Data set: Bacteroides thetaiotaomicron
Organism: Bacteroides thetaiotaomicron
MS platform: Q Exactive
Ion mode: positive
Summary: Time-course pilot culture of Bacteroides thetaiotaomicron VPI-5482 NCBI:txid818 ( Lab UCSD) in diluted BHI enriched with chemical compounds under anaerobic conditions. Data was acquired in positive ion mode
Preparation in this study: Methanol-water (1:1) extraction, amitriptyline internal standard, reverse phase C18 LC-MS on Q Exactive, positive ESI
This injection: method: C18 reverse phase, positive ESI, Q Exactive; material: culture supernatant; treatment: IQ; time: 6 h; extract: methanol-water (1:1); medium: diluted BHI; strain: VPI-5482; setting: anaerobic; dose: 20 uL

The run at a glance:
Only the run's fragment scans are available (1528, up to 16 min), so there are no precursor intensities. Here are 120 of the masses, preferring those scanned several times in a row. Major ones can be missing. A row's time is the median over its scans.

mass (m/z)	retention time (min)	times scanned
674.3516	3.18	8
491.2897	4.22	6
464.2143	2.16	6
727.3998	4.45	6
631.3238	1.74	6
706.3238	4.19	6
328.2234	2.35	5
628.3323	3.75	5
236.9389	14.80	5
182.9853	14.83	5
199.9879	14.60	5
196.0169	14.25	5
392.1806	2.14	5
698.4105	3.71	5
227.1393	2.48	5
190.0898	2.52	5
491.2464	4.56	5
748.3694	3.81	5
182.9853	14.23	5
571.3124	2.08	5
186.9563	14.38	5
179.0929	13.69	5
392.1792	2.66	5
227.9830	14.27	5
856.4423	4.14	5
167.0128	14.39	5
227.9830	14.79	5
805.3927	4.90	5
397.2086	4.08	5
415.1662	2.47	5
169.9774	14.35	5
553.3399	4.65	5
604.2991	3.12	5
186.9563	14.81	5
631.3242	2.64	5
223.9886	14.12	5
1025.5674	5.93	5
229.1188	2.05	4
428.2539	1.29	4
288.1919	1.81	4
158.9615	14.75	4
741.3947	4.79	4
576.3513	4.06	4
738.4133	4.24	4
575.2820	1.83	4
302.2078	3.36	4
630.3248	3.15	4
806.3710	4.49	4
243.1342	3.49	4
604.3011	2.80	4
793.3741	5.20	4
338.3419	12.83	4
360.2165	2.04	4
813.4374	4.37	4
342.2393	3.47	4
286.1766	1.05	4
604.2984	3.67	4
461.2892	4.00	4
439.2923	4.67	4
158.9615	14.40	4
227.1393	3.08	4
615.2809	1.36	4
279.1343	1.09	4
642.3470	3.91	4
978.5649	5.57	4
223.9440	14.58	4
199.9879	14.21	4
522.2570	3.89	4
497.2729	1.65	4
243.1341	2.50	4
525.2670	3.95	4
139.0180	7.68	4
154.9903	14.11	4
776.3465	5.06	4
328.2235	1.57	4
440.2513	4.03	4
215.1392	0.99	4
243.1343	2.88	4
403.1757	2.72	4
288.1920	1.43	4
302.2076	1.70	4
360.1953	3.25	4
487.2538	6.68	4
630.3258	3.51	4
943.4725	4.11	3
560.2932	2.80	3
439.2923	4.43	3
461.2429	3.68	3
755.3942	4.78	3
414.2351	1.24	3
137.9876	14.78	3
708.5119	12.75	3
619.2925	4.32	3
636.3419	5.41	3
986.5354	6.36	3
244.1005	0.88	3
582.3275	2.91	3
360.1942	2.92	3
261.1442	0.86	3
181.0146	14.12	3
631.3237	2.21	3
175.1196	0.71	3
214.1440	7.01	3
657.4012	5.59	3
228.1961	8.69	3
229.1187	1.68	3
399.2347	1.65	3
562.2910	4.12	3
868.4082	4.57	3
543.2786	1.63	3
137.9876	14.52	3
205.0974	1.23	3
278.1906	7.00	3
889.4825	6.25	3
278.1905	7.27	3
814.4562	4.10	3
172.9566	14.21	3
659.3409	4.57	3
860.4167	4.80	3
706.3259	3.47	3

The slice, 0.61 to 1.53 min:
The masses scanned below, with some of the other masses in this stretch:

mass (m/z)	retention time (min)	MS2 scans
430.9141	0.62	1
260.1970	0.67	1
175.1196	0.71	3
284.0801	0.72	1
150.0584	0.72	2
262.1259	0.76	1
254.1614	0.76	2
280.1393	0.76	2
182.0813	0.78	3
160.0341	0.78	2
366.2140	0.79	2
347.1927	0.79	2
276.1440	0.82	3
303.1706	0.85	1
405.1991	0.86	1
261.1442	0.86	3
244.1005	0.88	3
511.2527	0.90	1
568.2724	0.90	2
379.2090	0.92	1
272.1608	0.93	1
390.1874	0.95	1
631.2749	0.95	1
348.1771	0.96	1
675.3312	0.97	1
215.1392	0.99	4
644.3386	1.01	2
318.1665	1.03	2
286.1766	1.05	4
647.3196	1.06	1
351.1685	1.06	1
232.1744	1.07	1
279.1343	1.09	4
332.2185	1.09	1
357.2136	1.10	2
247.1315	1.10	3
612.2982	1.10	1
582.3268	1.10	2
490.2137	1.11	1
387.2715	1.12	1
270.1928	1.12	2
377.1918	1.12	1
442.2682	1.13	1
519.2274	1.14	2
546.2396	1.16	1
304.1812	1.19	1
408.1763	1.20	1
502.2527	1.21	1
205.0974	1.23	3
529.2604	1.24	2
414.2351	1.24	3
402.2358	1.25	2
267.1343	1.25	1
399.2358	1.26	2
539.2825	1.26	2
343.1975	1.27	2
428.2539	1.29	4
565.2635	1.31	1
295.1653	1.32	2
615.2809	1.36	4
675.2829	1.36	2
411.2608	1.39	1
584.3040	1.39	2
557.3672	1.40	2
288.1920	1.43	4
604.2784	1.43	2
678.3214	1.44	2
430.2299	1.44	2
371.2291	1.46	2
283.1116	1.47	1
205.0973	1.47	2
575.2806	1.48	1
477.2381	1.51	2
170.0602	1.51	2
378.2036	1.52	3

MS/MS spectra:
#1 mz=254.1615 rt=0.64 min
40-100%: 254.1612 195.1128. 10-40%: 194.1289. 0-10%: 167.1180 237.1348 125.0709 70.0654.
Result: [M+H]+ of C11H19N5O2; a weak lead is Verpacamide A, NC(N)=NCCCC1NC(=O)C2CCCN2C1=O or something close to it. Estimated probability 0.60.
Fragment ions:
  254.1612 precursor
  237.1348 C11H17N4O2+ loss of NH3
  195.1128 C10H15N2O2+ loss of CH5N3
  194.1289 C10H16N3O+ loss of CH4N2O
  167.1180 C9H15N2O+ loss of C2H5N3O

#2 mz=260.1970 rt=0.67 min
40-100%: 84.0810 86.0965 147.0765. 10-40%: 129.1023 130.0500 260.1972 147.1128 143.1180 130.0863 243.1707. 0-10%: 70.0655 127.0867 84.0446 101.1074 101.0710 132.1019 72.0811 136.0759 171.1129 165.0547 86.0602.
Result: Likely formula C12H25N3O3 ([M+H]+, ion C12H26N3O3+). Estimated probability 0.98.
Possible structures for C12H25N3O3 [M+H]+ (probability):
  Lysyl-Isoleucine, CCC(C)C(NC(=O)C(N)CCCCN)C(=O)O 9%
  isoleucyl-lysine, CCC(C)C(N)C(=O)NC(CCCCN)C(=O)O 5%
  H-Lys-Leu-OH, CC(C)CC(NC(=O)C(N)CCCCN)C(=O)O 5%
  6-amino-2-(2-aminohexanoylamino)hexanoic acid, CCCCC(N)C(=O)NC(CCCCN)C(=O)O 3%
  not listed 78%
Fragment ions:
  260.1972 precursor
  243.1707 C12H23N2O3+ loss of NH3
  147.1128 C6H15N2O2+
  147.0765 C5H11N2O3+
  143.1180 C7H15N2O+
  132.1019 C6H14NO2+
  130.0863 C6H12NO2+
  130.0500 C5H8NO3+
  129.1023 C6H13N2O+
  127.0867 C6H11N2O+
  101.1074 C5H13N2+
  101.0710 C4H9N2O+
  86.0965 C5H12N+
  84.0810 C5H10N+
  84.0446 C4H6NO+
  70.0655 C4H8N+

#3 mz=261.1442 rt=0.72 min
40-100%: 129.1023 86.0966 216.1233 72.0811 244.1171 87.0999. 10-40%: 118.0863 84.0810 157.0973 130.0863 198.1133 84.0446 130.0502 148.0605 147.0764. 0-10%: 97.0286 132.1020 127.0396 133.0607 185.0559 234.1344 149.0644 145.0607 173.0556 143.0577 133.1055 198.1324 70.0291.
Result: Ion formula probably C11H21N2O5+. Estimated probability 0.55. Likely class: Carboxylic acids and derivatives.
Fragment ions:
  234.1344 C10H20NO5+ loss of HCN
  216.1233 C10H18NO4+ loss of CH3NO
  198.1133 C10H16NO3+ loss of CH5NO2
  173.0556 C6H9N2O4+ loss of C5H12O
  157.0973 C7H13N2O2+
  148.0605 C5H10NO4+
  147.0764 C5H11N2O3+
  145.0607 C5H9N2O3+
  133.0607 C4H9N2O3+
  132.1020 C6H14NO2+
  130.0863 C6H12NO2+
  130.0502 C5H8NO3+
  129.1023 C6H13N2O+
  127.0396 C6H7O3+
  118.0863 C5H12NO2+
  97.0286 C5H5O2+
  86.0966 C5H12N+
  84.0810 C5H10N+
  84.0446 C4H6NO+
  72.0811 C4H10N+
  70.0291 C3H4NO+

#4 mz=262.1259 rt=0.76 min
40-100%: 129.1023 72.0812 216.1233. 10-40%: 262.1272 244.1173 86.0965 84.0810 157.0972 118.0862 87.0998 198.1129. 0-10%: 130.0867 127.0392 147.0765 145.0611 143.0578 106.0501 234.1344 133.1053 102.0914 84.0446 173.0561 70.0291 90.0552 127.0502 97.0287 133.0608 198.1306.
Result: Small ions: 157.0972 C7H13N2O2+, 129.1023 C6H13N2O+, 118.0862 C5H12NO2+, 106.0501 C3H8NO3+, 102.0914 C5H12NO+, 86.0965 C5H12N+, 84.0810 C5H10N+, 72.0812 C4H10N+. Possible markers: 86.0965 (leucine or isoleucine immonium), 84.0810 (lysine or pipecolate immonium). No formula scored well. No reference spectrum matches.

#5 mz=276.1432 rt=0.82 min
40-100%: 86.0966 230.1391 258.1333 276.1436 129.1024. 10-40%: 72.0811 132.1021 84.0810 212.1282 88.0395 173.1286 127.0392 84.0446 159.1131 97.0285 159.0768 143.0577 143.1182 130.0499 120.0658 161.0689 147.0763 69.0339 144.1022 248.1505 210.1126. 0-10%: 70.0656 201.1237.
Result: Appears at about the same time as scan 1, and the two masses fit one molecule, C11H19N5O2, as [M+H]+ there and [M+Na]+ here. [M+Na]+ of C11H19N5O2; a weak lead is Verpacamide A, NC(N)=NCCCC1NC(=O)C2CCCN2C1=O or something close to it. Another ion of the same compound would help confirm this. Estimated probability 0.51.
Fragment ions:
  276.1436 precursor
  258.1333 C11H17N5NaO+ loss of H2O
  173.1286 C8H17N2O2+
  161.0689 C7H10N2NaO+
  159.1131 C7H15N2O2+
  159.0768 C7H10N3Na+•
  144.1022 C7H14NO2+
  143.1182 C7H15N2O+
  143.0577 C7H8N2Na+
  132.1021 C6H14NO2+
  130.0499 C6H7N2Na+•
  129.1024 C6H13N2O+
  127.0392 C7H6NNa+•
  97.0285 C5H5O2+
  88.0395 C3H6NO2+
  86.0966 C5H12N+
  84.0810 C5H10N+
  84.0446 C4H6NO+
  72.0811 C4H10N+
  70.0656 C4H8N+
  69.0339 C4H5O+

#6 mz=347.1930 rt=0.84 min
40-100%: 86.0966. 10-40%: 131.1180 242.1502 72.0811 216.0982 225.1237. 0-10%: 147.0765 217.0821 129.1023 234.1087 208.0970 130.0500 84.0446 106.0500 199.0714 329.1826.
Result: [M+H]+ of C14H26N4O6; a weak lead is Ile-Gln-Ser, CCC(C)C(N)C(=O)NC(CCC(N)=O)C(=O)NC(CO)C(=O)O or something close to it. Estimated probability 0.51. Likely class: Polypeptides.
Possible structures for C14H26N4O6 [M+H]+ (probability):
  Ile-Gln-Ser, CCC(C)C(N)C(=O)NC(CCC(N)=O)C(=O)NC(CO)C(=O)O 20%
  Leu-Gln-Ser, CC(C)CC(N)C(=O)NC(CCC(N)=O)C(=O)NC(CO)C(=O)O 12%
  not listed 68%
Fragment ions:
  242.1502 C11H20N3O3+
  234.1087 C8H16N3O5+
  225.1237 C11H17N2O3+
  217.0821 C8H13N2O5+
  216.0982 C8H14N3O4+
  208.0970 C11H14NO3+
  147.0765 C5H11N2O3+
  131.1180 C6H15N2O+
  130.0500 C5H8NO3+
  129.1023 C6H13N2O+
  106.0500 C3H8NO3+
  86.0966 C5H12N+
  84.0446 C4H6NO+
  72.0811 C4H10N+

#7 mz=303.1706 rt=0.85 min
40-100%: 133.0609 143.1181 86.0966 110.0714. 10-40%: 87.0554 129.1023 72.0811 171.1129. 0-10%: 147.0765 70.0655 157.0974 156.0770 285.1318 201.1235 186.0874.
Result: Ion formula probably C17H23N2O3+. The call may need more than this one scan. Estimated probability 0.69.
Fragment ions:
  171.1129 C8H15N2O2+
  157.0974 C7H13N2O2+
  147.0765 C5H11N2O3+
  143.1181 C7H15N2O+
  133.0609 C4H9N2O3+
  129.1023 C6H13N2O+
  87.0554 C3H7N2O+
  86.0966 C5H12N+
  72.0811 C4H10N+
  70.0655 C4H8N+

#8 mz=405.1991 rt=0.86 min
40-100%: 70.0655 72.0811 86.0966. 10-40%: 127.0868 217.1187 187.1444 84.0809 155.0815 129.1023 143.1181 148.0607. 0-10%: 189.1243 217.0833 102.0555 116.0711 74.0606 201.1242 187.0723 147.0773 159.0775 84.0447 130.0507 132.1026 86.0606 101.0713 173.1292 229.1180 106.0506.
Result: Ion formula probably C16H29N4O8+. The call may need more than this one scan. Estimated probability 0.57.
Fragment ions:
  229.1180 C10H17N2O4+
  217.1187 C9H17N2O4+
  201.1242 C9H17N2O3+
  189.1243 C8H17N2O3+
  187.1444 C9H19N2O2+
  187.0723 C7H11N2O4+
  173.1292 C8H17N2O2+
  159.0775 C6H11N2O3+
  155.0815 C7H11N2O2+
  148.0607 C5H10NO4+
  147.0773 C5H11N2O3+
  143.1181 C7H15N2O+
  132.1026 C6H14NO2+
  130.0507 C5H8NO3+
  129.1023 C6H13N2O+
  127.0868 C6H11N2O+
  116.0711 C5H10NO2+
  106.0506 C3H8NO3+
  102.0555 C4H8NO2+
  101.0713 C4H9N2O+
  86.0966 C5H12N+
  86.0606 C4H8NO+
  84.0809 C5H10N+
  84.0447 C4H6NO+
  74.0606 C3H8NO+
  72.0811 C4H10N+
  70.0655 C4H8N+

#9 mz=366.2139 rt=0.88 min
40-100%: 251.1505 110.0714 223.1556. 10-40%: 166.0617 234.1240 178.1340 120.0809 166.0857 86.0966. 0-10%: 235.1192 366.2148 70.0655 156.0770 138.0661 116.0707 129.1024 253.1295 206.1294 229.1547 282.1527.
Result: [M+H]+ of C17H27N5O4; a weak lead is CC(C)CC(N)C(=O)NC(Cc1cnc[nH]1)C(=O)N1CCCC1C(=O)O or something close to it. Estimated probability 0.53.
Possible structures for C17H27N5O4 [M+H]+ (probability):
  CC(C)CC(N)C(=O)NC(Cc1cnc[nH]1)C(=O)N1CCCC1C(=O)O 39%
  CCC(C)C(N)C(=O)NC(Cc1cnc[nH]1)C(=O)N1CCCC1C(=O)O 17%
  not listed 44%
Fragment ions:
  366.2148 precursor
  251.1505 C12H19N4O2+
  235.1192 C11H15N4O2+
  234.1240 C12H16N3O2+
  223.1556 C11H19N4O+
  178.1340 C10H16N3+
  166.0857 C9H12NO2+
  166.0617 C7H8N3O2+
  156.0770 C6H10N3O2+
  138.0661 C6H8N3O+
  129.1024 C6H13N2O+
  120.0809 C8H10N+
  116.0707 C5H10NO2+
  110.0714 C5H8N3+
  86.0966 C5H12N+
  70.0655 C4H8N+

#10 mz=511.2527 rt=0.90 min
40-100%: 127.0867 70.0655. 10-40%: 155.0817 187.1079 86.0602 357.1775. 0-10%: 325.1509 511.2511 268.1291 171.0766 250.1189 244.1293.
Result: [M+H]+ of C22H34N6O8; a weak lead is CC(NC(=O)C1CCCN1C(=O)CNC(=O)C1CC(O)CN1C(=O)C1CCCN1C(=O)CN)C(=O)O or something close to it. Estimated probability 0.65. Likely class: Polypeptides.
Fragment ions:
  511.2511 precursor
  357.1775 C15H25N4O6+
  325.1509 C14H21N4O5+
  268.1291 C12H18N3O4+
  250.1189 C12H16N3O3+
  187.1079 C8H15N2O3+
  171.0766 C7H11N2O3+
  155.0817 C7H11N2O2+
  127.0867 C6H11N2O+
  86.0602 C4H8NO+
  70.0655 C4H8N+

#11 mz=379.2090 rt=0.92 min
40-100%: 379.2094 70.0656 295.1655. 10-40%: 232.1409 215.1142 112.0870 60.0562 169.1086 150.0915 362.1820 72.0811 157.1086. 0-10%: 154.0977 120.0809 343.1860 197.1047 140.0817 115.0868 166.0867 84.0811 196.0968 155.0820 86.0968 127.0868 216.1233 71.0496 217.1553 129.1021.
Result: Likely Arg-Gly-Phe, NC(N)=NCCCC(N)C(=O)NCC(=O)NC(Cc1ccccc1)C(=O)O or a close isomer (C17H26N6O4, [M+H]+). Estimated probability 0.72.
Fragment ions:
  379.2094 precursor
  362.1820 C17H24N5O4+ loss of NH3
  295.1655 C15H23N2O4+ loss of C2H4N4
  232.1409 C8H18N5O3+
  217.1553 C10H21N2O3+
  216.1233 C10H18NO4+
  215.1142 C8H15N4O3+
  196.0968 C10H14NO3+
  169.1086 C7H13N4O+
  166.0867 C9H12NO2+
  157.1086 C6H13N4O+
  155.0820 C7H11N2O2+
  154.0977 C7H12N3O+
  150.0915 C9H12NO+
  140.0817 C6H10N3O+
  129.1021 C6H13N2O+
  127.0868 C6H11N2O+
  120.0809 C8H10N+
  115.0868 C5H11N2O+
  112.0870 C5H10N3+
  86.0968 C5H12N+
  84.0811 C5H10N+
  72.0811 C4H10N+
  71.0496 C4H7O+
  70.0656 C4H8N+

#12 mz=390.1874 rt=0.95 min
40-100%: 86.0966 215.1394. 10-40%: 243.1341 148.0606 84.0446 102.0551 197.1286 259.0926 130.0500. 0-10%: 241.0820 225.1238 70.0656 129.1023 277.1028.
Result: [M+H]+ of C16H27N3O8; a weak lead is Leu-Glu-Glu, CC(C)CC(N)C(=O)NC(CCC(=O)O)C(=O)NC(CCC(=O)O)C(=O)O or something close to it. Estimated probability 0.52. Likely class: Polypeptides.
Possible structures for C16H27N3O8 [M+H]+ (probability):
  Leu-Glu-Glu, CC(C)CC(N)C(=O)NC(CCC(=O)O)C(=O)NC(CCC(=O)O)C(=O)O 40%
  Ile-Glu-Glu, CCC(C)C(N)C(=O)NC(CCC(=O)O)C(=O)NC(CCC(=O)O)C(=O)O 6%
  not listed 54%
Fragment ions:
  259.0926 C10H15N2O6+
  243.1341 C11H19N2O4+
  241.0820 C10H13N2O5+
  215.1394 C10H19N2O3+
  197.1286 C10H17N2O2+
  148.0606 C5H10NO4+
  130.0500 C5H8NO3+
  102.0551 C4H8NO2+
  86.0966 C5H12N+
  84.0446 C4H6NO+

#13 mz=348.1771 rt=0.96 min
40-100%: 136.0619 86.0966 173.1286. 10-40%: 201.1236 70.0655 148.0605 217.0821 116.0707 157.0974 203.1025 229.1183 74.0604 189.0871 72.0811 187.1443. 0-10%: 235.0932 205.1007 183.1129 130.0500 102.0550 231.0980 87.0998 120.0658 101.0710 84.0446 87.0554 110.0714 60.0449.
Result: Likely formula C14H25N3O7 ([M+H]+, ion C14H26N3O7+). Estimated probability 0.97.
Possible structures for C14H25N3O7 [M+H]+ (probability):
  Leu-Ser-Glu, CC(C)CC(N)C(=O)NC(CO)C(=O)NC(CCC(=O)O)C(=O)O 14%
  not listed 86%
Fragment ions:
  235.0932 C8H15N2O6+
  231.0980 C9H15N2O5+
  229.1183 C10H17N2O4+
  217.0821 C8H13N2O5+
  203.1025 C8H15N2O4+
  201.1236 C9H17N2O3+
  189.0871 C7H13N2O4+
  187.1443 C9H19N2O2+
  183.1129 C9H15N2O2+
  173.1286 C8H17N2O2+
  157.0974 C7H13N2O2+
  148.0605 C5H10NO4+
  130.0500 C5H8NO3+
  120.0658 C4H10NO3+
  116.0707 C5H10NO2+
  110.0714 C5H8N3+
  102.0550 C4H8NO2+
  101.0710 C4H9N2O+
  87.0554 C3H7N2O+
  86.0966 C5H12N+
  84.0446 C4H6NO+
  74.0604 C3H8NO+
  72.0811 C4H10N+
  70.0655 C4H8N+
  60.0449 C2H6NO+

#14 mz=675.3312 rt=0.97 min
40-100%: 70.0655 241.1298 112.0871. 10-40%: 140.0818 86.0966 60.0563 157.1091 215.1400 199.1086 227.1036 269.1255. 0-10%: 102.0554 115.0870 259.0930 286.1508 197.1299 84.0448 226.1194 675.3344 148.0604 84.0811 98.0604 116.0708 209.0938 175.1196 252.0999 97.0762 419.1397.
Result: [M+H]+ of C27H46N8O12; a weak lead is CC(C)CC(NC(=O)C(CCC(=O)O)NC(=O)C(N)CCCN=C(N)N)C(=O)NC(CCC(=O)O)C(=O)NC(CCC(=O)O)C(=O)O or something close to it. Estimated probability 0.50. Likely class: Polypeptides.
Fragment ions:
  675.3344 precursor
  259.0930 C10H15N2O6+
  252.0999 C12H10N7+
  241.1298 C10H17N4O3+
  226.1194 C10H16N3O3+
  215.1400 C10H19N2O3+
  199.1086 C9H15N2O3+
  175.1196 C6H15N4O2+
  157.1091 C6H13N4O+
  148.0604 C5H10NO4+
  140.0818 C6H10N3O+
  116.0708 C5H10NO2+
  115.0870 C5H11N2O+
  112.0871 C5H10N3+
  102.0554 C4H8NO2+
  98.0604 C5H8NO+
  97.0762 C5H9N2+
  86.0966 C5H12N+
  84.0811 C5H10N+
  84.0448 C4H6NO+
  70.0655 C4H8N+

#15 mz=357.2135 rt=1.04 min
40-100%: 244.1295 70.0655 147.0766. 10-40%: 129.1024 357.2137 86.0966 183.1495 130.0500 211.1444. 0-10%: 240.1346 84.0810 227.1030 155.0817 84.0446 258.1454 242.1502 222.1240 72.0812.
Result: Likely formula C16H28N4O5 ([M+H]+, ion C16H29N4O5+). Estimated probability 1.00.
Possible structures for C16H28N4O5 [M+H]+ (probability):
  Leu-Pro-Gln, CC(C)CC(N)C(=O)N1CCCC1C(=O)NC(CCC(N)=O)C(=O)O 15%
  Ile-Pro-Gln, CCC(C)C(N)C(=O)N1CCCC1C(=O)NC(CCC(N)=O)C(=O)O 12%
  not listed 73%
Fragment ions:
  357.2137 precursor
  244.1295 C10H18N3O4+
  240.1346 C11H18N3O3+
  227.1030 C10H15N2O4+
  211.1444 C11H19N2O2+
  183.1495 C10H19N2O+
  155.0817 C7H11N2O2+
  147.0766 C5H11N2O3+
  130.0500 C5H8NO3+
  129.1024 C6H13N2O+
  86.0966 C5H12N+
  84.0810 C5H10N+
  84.0446 C4H6NO+
  70.0655 C4H8N+

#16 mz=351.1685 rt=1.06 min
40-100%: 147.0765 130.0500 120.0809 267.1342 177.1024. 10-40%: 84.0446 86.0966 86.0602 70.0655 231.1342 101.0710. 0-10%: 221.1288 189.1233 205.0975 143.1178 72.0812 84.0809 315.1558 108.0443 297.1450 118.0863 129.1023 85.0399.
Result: Small ions: 147.0765 C5H11N2O3+, 130.0500 C5H8NO3+, 120.0809 C8H10N+, 101.0710 C4H9N2O+, 86.0966 C5H12N+, 86.0602 C4H8NO+, 84.0446 C4H6NO+, 70.0655 C4H8N+. Possible markers: 120.0809 (phenylalanine immonium), 86.0966 (leucine or isoleucine immonium), 84.0446 (glutamate or glutamine fragment). Ranked ion formulas (unconfirmed): C14H28N2O6P+, score 0.11. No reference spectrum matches.

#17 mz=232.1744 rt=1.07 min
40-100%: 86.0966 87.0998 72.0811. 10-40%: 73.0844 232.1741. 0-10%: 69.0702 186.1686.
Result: Likely formula C11H22N2O3 ([M+H]+, ion C11H23N2O3+). What was isolated is the M+1 isotope of that ion. Estimated probability 0.89.

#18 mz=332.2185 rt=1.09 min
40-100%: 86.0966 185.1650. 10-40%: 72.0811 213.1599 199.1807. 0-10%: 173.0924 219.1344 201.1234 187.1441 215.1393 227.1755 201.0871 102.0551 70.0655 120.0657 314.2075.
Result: Likely formula C15H29N3O5 ([M+H]+, ion C15H30N3O5+). Estimated probability 0.98.
Possible structures for C15H29N3O5 [M+H]+ (probability):
  Ile-Ile-Ser, CCC(C)C(N)C(=O)NC(C(=O)NC(CO)C(=O)O)C(C)CC 9%
  Ile-Leu-Ser, CCC(C)C(N)C(=O)NC(CC(C)C)C(=O)NC(CO)C(=O)O 8%
  Leu-Ile-Ser, CCC(C)C(NC(=O)C(N)CC(C)C)C(=O)NC(CO)C(=O)O 7%
  Leu-Leu-Ser, CC(C)CC(N)C(=O)NC(CC(C)C)C(=O)NC(CO)C(=O)O 5%
  not listed 71%
Fragment ions:
  227.1755 C12H23N2O2+
  219.1344 C9H19N2O4+
  215.1393 C10H19N2O3+
  213.1599 C11H21N2O2+
  201.1234 C9H17N2O3+
  199.1807 C11H23N2O+
  187.1441 C9H19N2O2+
  185.1650 C10H21N2O+
  173.0924 C7H13N2O3+
  86.0966 C5H12N+
  72.0811 C4H10N+

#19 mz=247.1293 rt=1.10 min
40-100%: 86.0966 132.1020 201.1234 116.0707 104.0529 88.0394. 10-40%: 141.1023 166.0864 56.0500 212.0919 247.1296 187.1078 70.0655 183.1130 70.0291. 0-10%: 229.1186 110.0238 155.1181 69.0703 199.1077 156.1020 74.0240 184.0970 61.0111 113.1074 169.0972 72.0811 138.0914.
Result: Likely formula C10H18N2O5 ([M+H]+, ion C10H19N2O5+). This scan alone may not settle the call. Estimated probability 0.89.
Fragment ions:
  247.1296 precursor
  229.1186 C10H17N2O4+ loss of H2O
  212.0919 C10H14NO4+ loss of H2O + NH3
  201.1234 C9H17N2O3+ loss of CH2O2
  199.1077 C9H15N2O3+ loss of CH4O2
  187.1078 C8H15N2O3+ loss of C2H4O2
  184.0970 C9H14NO3+ loss of CH5NO2
  183.1130 C9H15N2O2+ loss of CH2O2 + H2O
  166.0864 C9H12NO2+
  156.1020 C8H14NO2+ loss of C2H5NO3
  155.1181 C8H15N2O+ loss of C2H4O4
  141.1023 C7H13N2O+
  132.1020 C6H14NO2+
  116.0707 C5H10NO2+
  110.0238 C5H4NO2+
  88.0394 C3H6NO2+
  86.0966 C5H12N+
  74.0240 C2H4NO2+
  70.0655 C4H8N+
  70.0291 C3H4NO+
  69.0703 C5H9+
  56.0500 C3H6N+

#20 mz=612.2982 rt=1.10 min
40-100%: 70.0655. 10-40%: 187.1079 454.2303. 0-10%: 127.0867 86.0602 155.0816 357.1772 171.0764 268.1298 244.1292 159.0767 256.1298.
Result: Likely formula C26H41N7O10 ([M+H]+, ion C26H42N7O10+). Estimated probability 0.82.
Fragment ions:
  454.2303 C20H32N5O7+
  357.1772 C15H25N4O6+
  187.1079 C8H15N2O3+
  171.0764 C7H11N2O3+
  155.0816 C7H11N2O2+
  127.0867 C6H11N2O+
  86.0602 C4H8NO+
  70.0655 C4H8N+

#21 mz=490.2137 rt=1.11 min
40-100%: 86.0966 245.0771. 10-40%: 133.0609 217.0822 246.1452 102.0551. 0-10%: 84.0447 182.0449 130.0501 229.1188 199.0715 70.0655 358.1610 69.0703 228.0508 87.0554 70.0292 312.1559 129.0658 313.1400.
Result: Likely magnesium adduct ion: MgC18H34N4O10+. Estimated probability 0.54.

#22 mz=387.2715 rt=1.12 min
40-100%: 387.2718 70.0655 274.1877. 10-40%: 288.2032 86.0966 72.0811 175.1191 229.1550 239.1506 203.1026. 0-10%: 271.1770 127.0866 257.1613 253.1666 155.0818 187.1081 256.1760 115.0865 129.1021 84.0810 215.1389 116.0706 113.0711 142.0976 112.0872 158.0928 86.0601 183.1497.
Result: Likely formula C17H34N6O4 ([M+H]+, ion C17H35N6O4+). Estimated probability 1.00.
Possible structures for C17H34N6O4 [M+H]+ (probability):
  Val-Arg-Ile, CCC(C)C(NC(=O)C(CCCN=C(N)N)NC(=O)C(N)C(C)C)C(=O)O 11%
  Val-Arg-Leu, CC(C)CC(NC(=O)C(CCCN=C(N)N)NC(=O)C(N)C(C)C)C(=O)O 6%
  not listed 83%
Fragment ions:
  387.2718 precursor
  288.2032 C12H26N5O3+ loss of C5H9NO
  274.1877 C11H24N5O3+
  271.1770 C12H23N4O3+
  257.1613 C11H21N4O3+
  256.1760 C11H22N5O2+
  253.1666 C12H21N4O2+
  239.1506 C11H19N4O2+
  229.1550 C11H21N2O3+
  215.1389 C10H19N2O3+
  203.1026 C8H15N2O4+
  187.1081 C8H15N2O3+
  183.1497 C10H19N2O+
  175.1191 C6H15N4O2+
  158.0928 C6H12N3O2+
  155.0818 C7H11N2O2+
  142.0976 C6H12N3O+
  129.1021 C6H13N2O+
  127.0866 C6H11N2O+
  116.0706 C5H10NO2+
  115.0865 C5H11N2O+
  113.0711 C5H9N2O+
  112.0872 C5H10N3+
  86.0966 C5H12N+
  86.0601 C4H8NO+
  84.0810 C5H10N+
  72.0811 C4H10N+
  70.0655 C4H8N+

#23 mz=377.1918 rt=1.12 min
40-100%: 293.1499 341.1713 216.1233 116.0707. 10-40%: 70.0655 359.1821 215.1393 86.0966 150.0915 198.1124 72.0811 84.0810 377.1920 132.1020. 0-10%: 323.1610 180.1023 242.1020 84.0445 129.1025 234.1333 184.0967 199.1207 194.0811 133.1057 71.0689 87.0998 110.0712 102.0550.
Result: Likely formula C16H28N2O8 ([M+H]+, ion C16H29N2O8+). Estimated probability 0.90.
Possible structures for C16H28N2O8 [M+H]+ (probability):
  CC(C)C(NCC(=O)C(O)C(O)C(O)CO)C(=O)N1CCCC1C(=O)O (in silico) 9%
  CC(C)C(NCC1(O)OC(CO)C(O)C1O)C(=O)N1CCCC1C(=O)O (in silico) 5%
  not listed 86%
Fragment ions:
  377.1920 precursor
  359.1821 C16H27N2O7+ loss of H2O
  341.1713 C16H25N2O6+ loss of 2 H2O
  323.1610 C16H23N2O5+ loss of 3 H2O
  293.1499 C15H21N2O4+
  242.1020 C11H16NO5+
  234.1333 C10H20NO5+
  216.1233 C10H18NO4+
  215.1393 C10H19N2O3+
  198.1124 C10H16NO3+
  194.0811 C10H12NO3+
  184.0967 C9H14NO3+
  180.1023 C10H14NO2+
  150.0915 C9H12NO+
  132.1020 C6H14NO2+
  129.1025 C6H13N2O+
  116.0707 C5H10NO2+
  102.0550 C4H8NO2+
  86.0966 C5H12N+
  84.0810 C5H10N+
  84.0445 C4H6NO+
  72.0811 C4H10N+
  70.0655 C4H8N+

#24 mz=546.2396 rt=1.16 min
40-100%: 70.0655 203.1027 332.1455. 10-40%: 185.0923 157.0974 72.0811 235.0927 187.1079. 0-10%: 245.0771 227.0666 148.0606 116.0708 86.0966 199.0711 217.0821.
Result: Ion formula probably C22H36N5O11+. The call may need more than this one scan. Estimated probability 0.64.
Possible structures for C22H35N5O11 [M+H]+ (probability):
  CC(C)C(NC(=O)C(N)CC(=O)O)C(=O)N1CCCC1C(=O)NC(CO)C(=O)NC(CCC(=O)O)C(=O)O (in silico) 12%
  not listed 88%
Fragment ions:
  332.1455 C13H22N3O7+
  245.0771 C9H13N2O6+
  235.0927 C8H15N2O6+
  227.0666 C9H11N2O5+
  203.1027 C8H15N2O4+
  187.1079 C8H15N2O3+
  185.0923 C8H13N2O3+
  157.0974 C7H13N2O2+
  72.0811 C4H10N+
  70.0655 C4H8N+

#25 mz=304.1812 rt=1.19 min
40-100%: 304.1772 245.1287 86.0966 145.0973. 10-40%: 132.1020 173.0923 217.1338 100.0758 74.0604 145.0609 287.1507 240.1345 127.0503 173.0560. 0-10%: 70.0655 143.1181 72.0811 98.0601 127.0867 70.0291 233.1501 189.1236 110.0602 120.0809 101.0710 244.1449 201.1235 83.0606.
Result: Small ions: 145.0973 C6H13N2O2+, 143.1181 C7H15N2O+, 127.0867 C6H11N2O+, 127.0503 C5H7N2O2+, 120.0809 C8H10N+, 101.0710 C4H9N2O+, 100.0758 C5H10NO+, 98.0601 C5H8NO+, 86.0966 C5H12N+, 83.0606 C4H7N2+, 74.0604 C3H8NO+, 72.0811 C4H10N+, 70.0655 C4H8N+, 70.0291 C3H4NO+. Possible markers: 86.0966 (leucine or isoleucine immonium). No formula scored well. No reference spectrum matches.

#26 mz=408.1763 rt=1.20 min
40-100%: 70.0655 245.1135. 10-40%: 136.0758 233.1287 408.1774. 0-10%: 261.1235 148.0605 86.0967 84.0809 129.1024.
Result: Likely Tyr-Pro-Glu, NC(Cc1ccc(O)cc1)C(=O)N1CCCC1C(=O)NC(CCC(=O)O)C(=O)O or a close isomer (C19H25N3O7, [M+H]+). Estimated probability 0.77.
Fragment ions:
  408.1774 precursor
  261.1235 C14H17N2O3+
  245.1135 C10H17N2O5+
  233.1287 C13H17N2O2+
  148.0605 C5H10NO4+
  136.0758 C8H10NO+
  86.0967 C5H12N+
  84.0809 C5H10N+
  70.0655 C4H8N+

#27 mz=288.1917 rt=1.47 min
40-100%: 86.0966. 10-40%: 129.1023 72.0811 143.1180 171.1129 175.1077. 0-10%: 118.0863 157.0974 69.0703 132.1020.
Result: [M+H]+ of C13H25N3O4; a weak lead is Ile-Gly-Val, CCC(C)C(N)C(=O)NCC(=O)NC(C(=O)O)C(C)C or something close to it. Estimated probability 0.57.
Fragment ions:
  175.1077 C7H15N2O3+
  171.1129 C8H15N2O2+
  157.0974 C7H13N2O2+
  143.1180 C7H15N2O+
  132.1020 C6H14NO2+
  129.1023 C6H13N2O+
  118.0863 C5H12NO2+
  86.0966 C5H12N+
  72.0811 C4H10N+
  69.0703 C5H9+

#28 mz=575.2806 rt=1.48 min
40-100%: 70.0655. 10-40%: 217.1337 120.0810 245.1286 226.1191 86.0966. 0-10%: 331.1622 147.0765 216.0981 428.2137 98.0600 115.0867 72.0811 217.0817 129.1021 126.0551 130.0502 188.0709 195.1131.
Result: Likely NC(=O)CCC(NC(=O)C1CCCN1C(=O)C1CCCN1C(=O)C(N)Cc1ccccc1)C(=O)NC(CO)C(=O)O or a close isomer (C27H38N6O8, [M+H]+). Estimated probability 0.73.
Fragment ions:
  428.2137 C18H30N5O7+
  331.1622 C13H23N4O6+
  245.1286 C14H17N2O2+
  226.1191 C10H16N3O3+
  217.1337 C13H17N2O+
  217.0817 C8H13N2O5+
  216.0981 C8H14N3O4+
  147.0765 C5H11N2O3+
  120.0810 C8H10N+
  115.0867 C5H11N2O+
  98.0600 C5H8NO+
  86.0966 C5H12N+
  72.0811 C4H10N+
  70.0655 C4H8N+

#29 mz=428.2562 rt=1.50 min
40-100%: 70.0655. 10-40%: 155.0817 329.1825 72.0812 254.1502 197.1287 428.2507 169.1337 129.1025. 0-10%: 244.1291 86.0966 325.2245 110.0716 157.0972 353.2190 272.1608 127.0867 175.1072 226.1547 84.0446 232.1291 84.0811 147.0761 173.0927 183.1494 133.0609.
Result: Small ions: 169.1337 C9H17N2O+, 157.0972 C7H13N2O2+, 155.0817 C7H11N2O2+, 129.1025 C6H13N2O+, 127.0867 C6H11N2O+, 110.0716 C5H8N3+, 86.0966 C5H12N+, 72.0812 C4H10N+, 70.0655 C4H8N+. Possible markers: 70.0655 (proline immonium). No formula scored well. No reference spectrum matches.

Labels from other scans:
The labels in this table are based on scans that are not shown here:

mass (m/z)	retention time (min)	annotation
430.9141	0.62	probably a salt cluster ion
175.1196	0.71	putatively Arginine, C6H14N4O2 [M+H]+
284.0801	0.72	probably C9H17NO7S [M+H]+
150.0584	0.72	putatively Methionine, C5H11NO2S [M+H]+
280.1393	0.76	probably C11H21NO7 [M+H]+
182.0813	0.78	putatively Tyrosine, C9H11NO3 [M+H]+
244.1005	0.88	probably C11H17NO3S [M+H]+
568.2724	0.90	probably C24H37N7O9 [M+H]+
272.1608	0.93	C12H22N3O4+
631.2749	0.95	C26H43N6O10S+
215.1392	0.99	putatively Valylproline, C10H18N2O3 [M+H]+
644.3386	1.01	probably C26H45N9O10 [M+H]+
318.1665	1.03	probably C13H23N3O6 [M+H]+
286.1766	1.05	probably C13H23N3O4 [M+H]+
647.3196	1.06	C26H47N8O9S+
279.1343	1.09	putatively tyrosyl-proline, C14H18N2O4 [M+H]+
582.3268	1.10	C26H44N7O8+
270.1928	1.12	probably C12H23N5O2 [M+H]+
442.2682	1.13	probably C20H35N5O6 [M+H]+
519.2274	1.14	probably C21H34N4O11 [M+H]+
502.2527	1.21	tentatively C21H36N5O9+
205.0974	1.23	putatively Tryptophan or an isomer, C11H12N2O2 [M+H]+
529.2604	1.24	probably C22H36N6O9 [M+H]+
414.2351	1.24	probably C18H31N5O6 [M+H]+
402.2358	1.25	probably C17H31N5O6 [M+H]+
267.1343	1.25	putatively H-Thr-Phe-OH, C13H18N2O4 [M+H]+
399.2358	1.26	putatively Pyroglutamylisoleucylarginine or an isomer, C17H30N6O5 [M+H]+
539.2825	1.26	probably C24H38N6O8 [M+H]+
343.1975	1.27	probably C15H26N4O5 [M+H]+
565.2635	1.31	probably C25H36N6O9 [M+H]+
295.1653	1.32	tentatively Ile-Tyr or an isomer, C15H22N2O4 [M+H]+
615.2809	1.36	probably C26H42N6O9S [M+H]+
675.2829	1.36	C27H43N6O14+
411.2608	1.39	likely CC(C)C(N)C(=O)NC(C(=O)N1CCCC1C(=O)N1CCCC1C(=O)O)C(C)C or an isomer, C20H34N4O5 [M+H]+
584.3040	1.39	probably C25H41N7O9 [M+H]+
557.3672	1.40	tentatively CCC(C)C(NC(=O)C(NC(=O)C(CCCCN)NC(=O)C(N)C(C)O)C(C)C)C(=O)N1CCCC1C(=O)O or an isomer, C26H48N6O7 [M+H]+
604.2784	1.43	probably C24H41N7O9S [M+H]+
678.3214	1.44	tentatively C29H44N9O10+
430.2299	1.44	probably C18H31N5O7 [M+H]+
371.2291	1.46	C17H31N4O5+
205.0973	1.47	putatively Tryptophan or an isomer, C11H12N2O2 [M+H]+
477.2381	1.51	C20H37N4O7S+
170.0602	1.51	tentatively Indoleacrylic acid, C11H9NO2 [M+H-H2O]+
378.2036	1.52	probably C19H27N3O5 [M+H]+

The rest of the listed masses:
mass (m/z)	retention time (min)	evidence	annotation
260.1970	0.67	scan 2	probably C12H25N3O3 [M+H]+
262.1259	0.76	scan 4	no label
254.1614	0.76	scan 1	tentatively Verpacamide A or an isomer, C11H19N5O2 [M+H]+
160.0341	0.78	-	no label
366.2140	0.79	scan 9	tentatively CC(C)CC(N)C(=O)NC(Cc1cnc[nH]1)C(=O)N1CCCC1C(=O)O or an isomer, C17H27N5O4 [M+H]+
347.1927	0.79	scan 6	tentatively Ile-Gln-Ser or an isomer, C14H26N4O6 [M+H]+
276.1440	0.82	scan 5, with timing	probably [M+Na]+ of the molecule that gives 254.1614 (tentatively Verpacamide A or an isomer)
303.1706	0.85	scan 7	tentatively C17H23N2O3+
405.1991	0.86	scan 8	tentatively C16H29N4O8+
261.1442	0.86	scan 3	tentatively C11H21N2O5+
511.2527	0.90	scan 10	tentatively CC(NC(=O)C1CCCN1C(=O)CNC(=O)C1CC(O)CN1C(=O)C1CCCN1C(=O)CN)C(=O)O or an isomer, C22H34N6O8 [M+H]+
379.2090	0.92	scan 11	likely Arg-Gly-Phe or an isomer, C17H26N6O4 [M+H]+
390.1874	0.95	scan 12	tentatively Leu-Glu-Glu or an isomer, C16H27N3O8 [M+H]+
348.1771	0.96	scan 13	probably C14H25N3O7 [M+H]+
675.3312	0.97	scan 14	tentatively CC(C)CC(NC(=O)C(CCC(=O)O)NC(=O)C(N)CCCN=C(N)N)C(=O)NC(CCC(=O)O)C(=O)NC(CCC(=O)O)C(=O)O or an isomer, C27H46N8O12 [M+H]+
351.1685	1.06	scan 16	no label
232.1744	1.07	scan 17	perhaps an isotope peak of C11H23N2O3+
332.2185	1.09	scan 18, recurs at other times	probably C15H29N3O5 [M+H]+ (perhaps background, or a peak's tail)
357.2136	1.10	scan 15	probably C16H28N4O5 [M+H]+
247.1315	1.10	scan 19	probably C10H18N2O5 [M+H]+
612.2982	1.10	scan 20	probably C26H41N7O10 [M+H]+
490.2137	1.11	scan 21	probably a magnesium adduct ion
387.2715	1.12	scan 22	probably C17H34N6O4 [M+H]+
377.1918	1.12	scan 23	probably C16H28N2O8 [M+H]+
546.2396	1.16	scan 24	tentatively C22H36N5O11+
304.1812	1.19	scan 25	no label
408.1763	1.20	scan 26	likely Tyr-Pro-Glu or an isomer, C19H25N3O7 [M+H]+
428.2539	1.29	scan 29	no label
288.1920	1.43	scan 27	tentatively Ile-Gly-Val or an isomer, C13H25N3O4 [M+H]+
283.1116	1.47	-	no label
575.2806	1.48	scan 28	likely NC(=O)CCC(NC(=O)C1CCCN1C(=O)C1CCCN1C(=O)C(N)Cc1ccccc1)C(=O)NC(CO)C(=O)O or an isomer, C27H38N6O8 [M+H]+

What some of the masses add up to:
- At 0.76 min, 2 masses probably come from one molecule, tentatively Verpacamide A or an isomer (C11H19N5O2): 254.1614 [M+H]+ and 276.1440 [M+Na]+.